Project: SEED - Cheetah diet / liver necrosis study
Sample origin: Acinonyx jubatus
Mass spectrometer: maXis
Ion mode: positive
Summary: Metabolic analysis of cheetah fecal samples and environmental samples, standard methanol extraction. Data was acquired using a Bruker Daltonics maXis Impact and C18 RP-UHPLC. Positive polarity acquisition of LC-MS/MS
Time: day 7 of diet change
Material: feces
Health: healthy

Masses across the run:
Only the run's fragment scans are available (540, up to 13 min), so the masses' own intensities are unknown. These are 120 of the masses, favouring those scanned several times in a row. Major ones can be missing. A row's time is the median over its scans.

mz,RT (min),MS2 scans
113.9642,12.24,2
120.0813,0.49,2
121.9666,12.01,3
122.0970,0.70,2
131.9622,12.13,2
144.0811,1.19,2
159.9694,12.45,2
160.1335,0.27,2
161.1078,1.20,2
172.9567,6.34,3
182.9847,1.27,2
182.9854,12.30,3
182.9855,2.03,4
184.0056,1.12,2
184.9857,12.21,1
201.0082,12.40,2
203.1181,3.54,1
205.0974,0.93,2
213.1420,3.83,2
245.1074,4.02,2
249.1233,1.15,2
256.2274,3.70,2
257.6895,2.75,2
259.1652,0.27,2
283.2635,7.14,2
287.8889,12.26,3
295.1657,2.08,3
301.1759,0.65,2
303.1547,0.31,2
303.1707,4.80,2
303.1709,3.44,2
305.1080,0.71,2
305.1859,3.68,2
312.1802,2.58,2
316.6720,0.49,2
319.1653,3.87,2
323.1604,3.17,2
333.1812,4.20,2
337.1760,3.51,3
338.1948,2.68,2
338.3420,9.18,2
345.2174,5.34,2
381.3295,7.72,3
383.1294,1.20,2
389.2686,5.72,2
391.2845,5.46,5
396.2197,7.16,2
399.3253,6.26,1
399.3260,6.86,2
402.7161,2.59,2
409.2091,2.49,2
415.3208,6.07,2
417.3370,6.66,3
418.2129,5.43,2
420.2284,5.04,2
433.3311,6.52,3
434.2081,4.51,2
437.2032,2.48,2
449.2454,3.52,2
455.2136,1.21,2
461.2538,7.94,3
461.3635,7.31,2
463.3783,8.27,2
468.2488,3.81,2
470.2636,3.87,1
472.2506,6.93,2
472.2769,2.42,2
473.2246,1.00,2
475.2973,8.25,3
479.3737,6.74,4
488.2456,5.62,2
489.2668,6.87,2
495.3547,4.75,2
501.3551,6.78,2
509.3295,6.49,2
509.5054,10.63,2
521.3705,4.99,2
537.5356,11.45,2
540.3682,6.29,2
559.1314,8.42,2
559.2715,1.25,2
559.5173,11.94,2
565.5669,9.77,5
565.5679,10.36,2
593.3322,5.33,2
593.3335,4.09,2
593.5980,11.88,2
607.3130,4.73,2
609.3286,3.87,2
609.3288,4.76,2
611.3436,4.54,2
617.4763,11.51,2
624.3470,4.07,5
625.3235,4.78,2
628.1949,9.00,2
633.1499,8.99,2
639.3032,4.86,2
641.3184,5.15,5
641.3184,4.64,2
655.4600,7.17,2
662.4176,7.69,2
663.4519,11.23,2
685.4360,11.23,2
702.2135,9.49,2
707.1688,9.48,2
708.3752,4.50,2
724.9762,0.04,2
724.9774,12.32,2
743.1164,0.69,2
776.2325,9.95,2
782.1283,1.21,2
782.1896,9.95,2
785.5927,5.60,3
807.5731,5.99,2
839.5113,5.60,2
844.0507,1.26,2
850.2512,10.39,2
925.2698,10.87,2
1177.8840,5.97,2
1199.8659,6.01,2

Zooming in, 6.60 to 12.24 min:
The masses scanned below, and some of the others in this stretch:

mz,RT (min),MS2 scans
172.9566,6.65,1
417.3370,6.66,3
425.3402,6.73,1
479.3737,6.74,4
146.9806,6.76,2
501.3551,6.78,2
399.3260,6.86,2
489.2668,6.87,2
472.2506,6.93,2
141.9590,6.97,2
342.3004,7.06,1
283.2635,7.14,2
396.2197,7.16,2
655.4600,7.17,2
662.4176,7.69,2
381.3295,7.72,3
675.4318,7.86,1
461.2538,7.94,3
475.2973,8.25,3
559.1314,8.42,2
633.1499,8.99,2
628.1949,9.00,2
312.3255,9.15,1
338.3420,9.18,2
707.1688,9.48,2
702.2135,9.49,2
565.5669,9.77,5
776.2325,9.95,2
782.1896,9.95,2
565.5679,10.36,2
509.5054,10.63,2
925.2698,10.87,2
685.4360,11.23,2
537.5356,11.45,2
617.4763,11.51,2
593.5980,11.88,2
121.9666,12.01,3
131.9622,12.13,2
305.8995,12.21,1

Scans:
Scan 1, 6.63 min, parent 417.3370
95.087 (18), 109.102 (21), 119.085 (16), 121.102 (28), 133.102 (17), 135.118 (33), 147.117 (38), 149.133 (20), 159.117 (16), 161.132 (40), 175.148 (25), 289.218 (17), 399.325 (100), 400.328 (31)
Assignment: The ion is C27H45O3+. Likely class: Steroids and steroid derivatives.
Peaks: m/z 289.218 C19H29O2+; m/z 175.148 C13H19+; m/z 161.132 C12H17+; m/z 159.117 C12H15+; m/z 149.133 C11H17+; m/z 147.117 C11H15+; m/z 135.118 C10H15+; m/z 133.102 C10H13+; m/z 121.102 C9H13+; m/z 119.085 C9H11+; m/z 109.102 C8H13+; m/z 95.087 C7H11+

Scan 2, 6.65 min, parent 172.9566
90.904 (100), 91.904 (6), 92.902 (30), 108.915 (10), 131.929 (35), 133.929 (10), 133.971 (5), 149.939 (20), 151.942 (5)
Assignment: Reads as inorganic or metal-containing ion.

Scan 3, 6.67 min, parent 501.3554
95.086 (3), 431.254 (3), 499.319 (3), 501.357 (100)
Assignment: The ion is C29H50NaO5+. Another ion of the same compound would help confirm this.

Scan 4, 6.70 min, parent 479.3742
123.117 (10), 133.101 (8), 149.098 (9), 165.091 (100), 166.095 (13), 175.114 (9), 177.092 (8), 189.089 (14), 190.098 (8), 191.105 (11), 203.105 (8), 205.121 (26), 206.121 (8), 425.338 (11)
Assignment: [M+H]+ of C29H50O5; a weak lead is Cc1c(C)c2c(c(C)c1O)CCC(C)(CCCC(C)CCCC(C)(O)CCC(O)C(C)(C)O)O2 or something close to it. Likely class: Prenol lipids. This scan alone may not settle the call.
Chance of each structure for C29H50O5 [M+H]+: Cc1c(C)c2c(c(C)c1O)CCC(C)(CCCC(C)CCCC(C)(O)CCC(O)C(C)(C)O)O2: 37%; Cc1c(C)c2c(c(C)c1O)CCC(C)(CCCC(CO)CCCC(CO)CCCC(C)CO)O2: 7%; CCC(O)C(O)CCC(C)(O)CCCC(C)CCCC1(C)CCc2c(C)c(O)c(C)c(C)c2O1: 5%; other: 51%
Peaks: m/z 177.092 C11H13O2+; m/z 165.091 C10H13O2+; m/z 133.101 C10H13+; m/z 123.117 C9H15+

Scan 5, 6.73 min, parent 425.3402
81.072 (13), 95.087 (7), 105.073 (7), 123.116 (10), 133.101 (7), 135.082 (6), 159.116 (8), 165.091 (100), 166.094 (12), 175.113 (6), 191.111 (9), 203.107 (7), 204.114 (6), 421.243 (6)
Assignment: Best ion formula, uncertain: C29H45O2+. Another ion of the same compound would help confirm this.
Peaks: m/z 203.107 C13H15O2+; m/z 175.113 C12H15O+; m/z 165.091 C10H13O2+; m/z 135.082 C9H11O+; m/z 133.101 C10H13+; m/z 95.087 C7H11+

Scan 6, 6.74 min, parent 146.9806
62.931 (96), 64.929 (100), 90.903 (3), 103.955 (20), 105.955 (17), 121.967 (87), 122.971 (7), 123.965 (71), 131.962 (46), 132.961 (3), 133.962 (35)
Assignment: Reads as inorganic or metal-containing ion.

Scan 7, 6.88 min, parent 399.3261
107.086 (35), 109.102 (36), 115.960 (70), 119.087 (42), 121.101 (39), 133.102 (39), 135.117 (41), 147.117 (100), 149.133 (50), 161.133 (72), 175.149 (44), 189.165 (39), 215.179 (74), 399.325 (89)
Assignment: Likely formula C27H46O4 ([M+H-2H2O]+, ion C27H43O2+).
Chance of each structure: 3beta,7beta-Dihydroxy-5beta-cholestan-26-oic acid, CC(CCCC(C)C1CCC2C3C(O)CC4CC(O)CCC4(C)C3CCC12C)C(=O)O as [M+H-2H2O]+: 21%; 3-hydroxy-5-cholestenoic acid, CC(CCCC(C)C1CCC2C3CC=C4CC(O)CCC4(C)C3CCC12C)C(=O)O as [M+H-H2O]+: 20%; other: 59%
Peaks: m/z 399.325 C27H43O2+ (precursor); m/z 215.179 C16H23+; m/z 189.165 C14H21+; m/z 175.149 C13H19+; m/z 161.133 C12H17+; m/z 149.133 C11H17+; m/z 147.117 C11H15+; m/z 135.117 C10H15+; m/z 133.102 C10H13+; m/z 121.101 C9H13+; m/z 119.087 C9H11+; m/z 109.102 C8H13+; m/z 107.086 C8H11+

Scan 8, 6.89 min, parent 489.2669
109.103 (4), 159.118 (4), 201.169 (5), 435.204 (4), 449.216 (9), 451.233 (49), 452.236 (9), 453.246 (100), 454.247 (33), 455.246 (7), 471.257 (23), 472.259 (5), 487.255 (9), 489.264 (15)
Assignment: Mass differences fit H2O to 471.257, 2 H2O to 453.246.

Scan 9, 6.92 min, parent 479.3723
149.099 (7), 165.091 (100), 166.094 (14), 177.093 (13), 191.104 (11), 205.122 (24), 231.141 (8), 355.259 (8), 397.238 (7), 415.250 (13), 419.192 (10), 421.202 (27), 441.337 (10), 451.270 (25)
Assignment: [M+H]+ of C29H50O5; a weak lead is Cc1c(C)c2c(c(C)c1O)CCC(C)(CCCC(C)CCCC(C)(O)CCC(O)C(C)(C)O)O2 or something close to it.
Chance of each structure for C29H50O5 [M+H]+: Cc1c(C)c2c(c(C)c1O)CCC(C)(CCCC(C)CCCC(C)(O)CCC(O)C(C)(C)O)O2: 11%; Cc1c(C)c2c(c(C)c1O)CCC(C)(CCCC(CO)CCCC(CO)CCCC(C)CO)O2: 8%; CCC(O)C(O)CCC(C)(O)CCCC(C)CCCC1(C)CCc2c(C)c(O)c(C)c(C)c2O1: 5%; other: 76%
Peaks: m/z 205.122 C13H17O2+; m/z 165.091 C10H13O2+

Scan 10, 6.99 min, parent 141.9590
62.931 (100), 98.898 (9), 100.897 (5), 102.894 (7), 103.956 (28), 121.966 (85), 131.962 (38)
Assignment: Reads as inorganic or metal-containing ion.

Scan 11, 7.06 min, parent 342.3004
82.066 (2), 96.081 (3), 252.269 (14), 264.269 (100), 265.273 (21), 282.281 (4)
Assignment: Probably Cer 20:1;O2, C20H39NO3, as [M+H]+.
Peaks: m/z 264.269 C18H34N+ loss of C2H6O3; m/z 252.269 C17H34N+ loss of C3H6O3

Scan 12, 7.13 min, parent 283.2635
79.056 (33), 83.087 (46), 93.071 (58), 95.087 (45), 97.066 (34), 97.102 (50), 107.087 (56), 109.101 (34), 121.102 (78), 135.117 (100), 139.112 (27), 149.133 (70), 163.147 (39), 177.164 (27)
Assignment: Likely formula C18H34O2 ([M+H]+, ion C18H35O2+). Likely class: Fatty Acyls.
Peaks: m/z 149.133 C11H17+; m/z 139.112 C9H15O+; m/z 135.117 C10H15+; m/z 121.102 C9H13+; m/z 109.101 C8H13+; m/z 97.102 C7H13+; m/z 97.066 C6H9O+; m/z 95.087 C7H11+; m/z 93.071 C7H9+

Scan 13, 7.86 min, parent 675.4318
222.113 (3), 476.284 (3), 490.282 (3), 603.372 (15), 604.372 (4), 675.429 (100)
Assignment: Likely formula C34H60N4O8 ([M+Na]+, ion C34H60N4NaO8+). Likely class: Peptidomimetics. This scan alone may not settle the call.
Chance of each structure for C34H60N4O8 [M+Na]+: CC(C)CC1NC(=O)C(C(C)C)NC(=O)C(C(C)C)OC(=O)C(CC(C)C)N(C)C(=O)C(C(C)C)NC(=O)C(CC(C)C)OC1=O: 5%; Sporidesmolide II, CCC(C)C1N=C(O)C(C(C)C)OC(=O)C(CC(C)C)N(C)C(=O)C(C(C)C)N=C(O)C(C(C)C)OC(=O)C(CC(C)C)N=C1O: 4%; CC(C)CC1C(=O)OC(C(C)C)C(=O)NC(C(C)C)C(=O)N(C)C(CC(C)C)C(=O)OC(C(C)C)C(=O)NC(C(C)C)C(=O)N1C (in silico): 3%; other: 88%
Peaks: m/z 675.429 C34H60N4NaO8+ (precursor); m/z 603.372 C30H52N4NaO7+ loss of C4H8O; m/z 490.282 C27H40NO7+; m/z 222.113 C12H16NO3+

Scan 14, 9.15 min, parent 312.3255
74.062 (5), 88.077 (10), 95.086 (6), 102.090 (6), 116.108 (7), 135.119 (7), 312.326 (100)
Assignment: [M+H]+ of C20H41NO; a weak lead is Icosanamide, CCCCCCCCCCCCCCCCCCCC(N)=O or something close to it.
Chance of each structure for C20H41NO [M+H]+: Icosanamide, CCCCCCCCCCCCCCCCCCCC(N)=O: 42%; other: 58%
Peaks: m/z 312.326 C20H42NO+ (precursor); m/z 116.108 C6H14NO+; m/z 95.086 C7H11+; m/z 88.077 C4H10NO+

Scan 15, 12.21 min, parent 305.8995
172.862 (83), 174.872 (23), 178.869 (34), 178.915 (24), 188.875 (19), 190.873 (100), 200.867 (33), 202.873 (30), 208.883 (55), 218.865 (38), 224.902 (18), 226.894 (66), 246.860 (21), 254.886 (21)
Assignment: Reads as inorganic or metal-containing ion.

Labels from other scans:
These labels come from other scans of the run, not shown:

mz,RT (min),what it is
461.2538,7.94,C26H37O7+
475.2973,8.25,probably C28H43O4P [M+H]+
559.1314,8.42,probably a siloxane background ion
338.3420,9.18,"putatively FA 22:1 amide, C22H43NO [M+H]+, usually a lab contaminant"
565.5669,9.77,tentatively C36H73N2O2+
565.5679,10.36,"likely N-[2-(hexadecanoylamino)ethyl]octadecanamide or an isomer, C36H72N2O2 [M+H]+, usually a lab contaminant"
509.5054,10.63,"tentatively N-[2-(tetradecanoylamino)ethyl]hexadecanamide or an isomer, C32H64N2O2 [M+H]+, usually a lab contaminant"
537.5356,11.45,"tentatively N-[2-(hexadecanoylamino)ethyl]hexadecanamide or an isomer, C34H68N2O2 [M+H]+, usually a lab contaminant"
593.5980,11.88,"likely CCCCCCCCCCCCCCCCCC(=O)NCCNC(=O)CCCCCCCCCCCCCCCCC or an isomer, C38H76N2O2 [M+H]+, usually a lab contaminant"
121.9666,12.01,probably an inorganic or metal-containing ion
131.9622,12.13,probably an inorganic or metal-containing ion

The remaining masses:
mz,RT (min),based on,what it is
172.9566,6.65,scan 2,probably an inorganic or metal-containing ion
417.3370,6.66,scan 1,C27H45O3+
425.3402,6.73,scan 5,tentatively C29H45O2+
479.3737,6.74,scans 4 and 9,"tentatively Cc1c(C)c2c(c(C)c1O)CCC(C)(CCCC(C)CCCC(C)(O)CCC(O)C(C)(C)O)O2 or an isomer, C29H50O5 [M+H]+"
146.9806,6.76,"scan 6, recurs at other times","probably an inorganic or metal-containing ion (perhaps background, or a peak's tail)"
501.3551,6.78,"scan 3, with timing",probably [M+Na]+ of the molecule that gives 479.3737 (C29H50O5)
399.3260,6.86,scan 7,probably C27H46O4 [M+H-2H2O]+
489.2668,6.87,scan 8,unknown
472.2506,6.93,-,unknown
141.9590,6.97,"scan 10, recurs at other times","probably an inorganic or metal-containing ion (perhaps background, or a peak's tail)"
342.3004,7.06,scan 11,"likely Cer 20:1;O2, C20H39NO3 [M+H]+"
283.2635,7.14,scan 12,probably C18H34O2 [M+H]+
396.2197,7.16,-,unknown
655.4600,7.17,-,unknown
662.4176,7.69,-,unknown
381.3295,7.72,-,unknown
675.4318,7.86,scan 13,probably C34H60N4O8 [M+Na]+
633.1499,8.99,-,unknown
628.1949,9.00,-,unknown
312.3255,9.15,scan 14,"tentatively Icosanamide or an isomer, C20H41NO [M+H]+"
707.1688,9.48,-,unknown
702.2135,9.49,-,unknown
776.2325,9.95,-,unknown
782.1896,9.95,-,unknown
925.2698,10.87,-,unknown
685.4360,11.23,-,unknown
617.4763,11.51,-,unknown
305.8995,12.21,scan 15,probably an inorganic or metal-containing ion

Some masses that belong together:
- At 6.74 min, 2 masses probably come from one molecule, tentatively Cc1c(C)c2c(c(C)c1O)CCC(C)(CCCC(C)CCCC(C)(O)CCC(O)C(C)(C)O)O2 or an isomer (C29H50O5): 479.3737 [M+H]+ and 501.3551 [M+Na]+.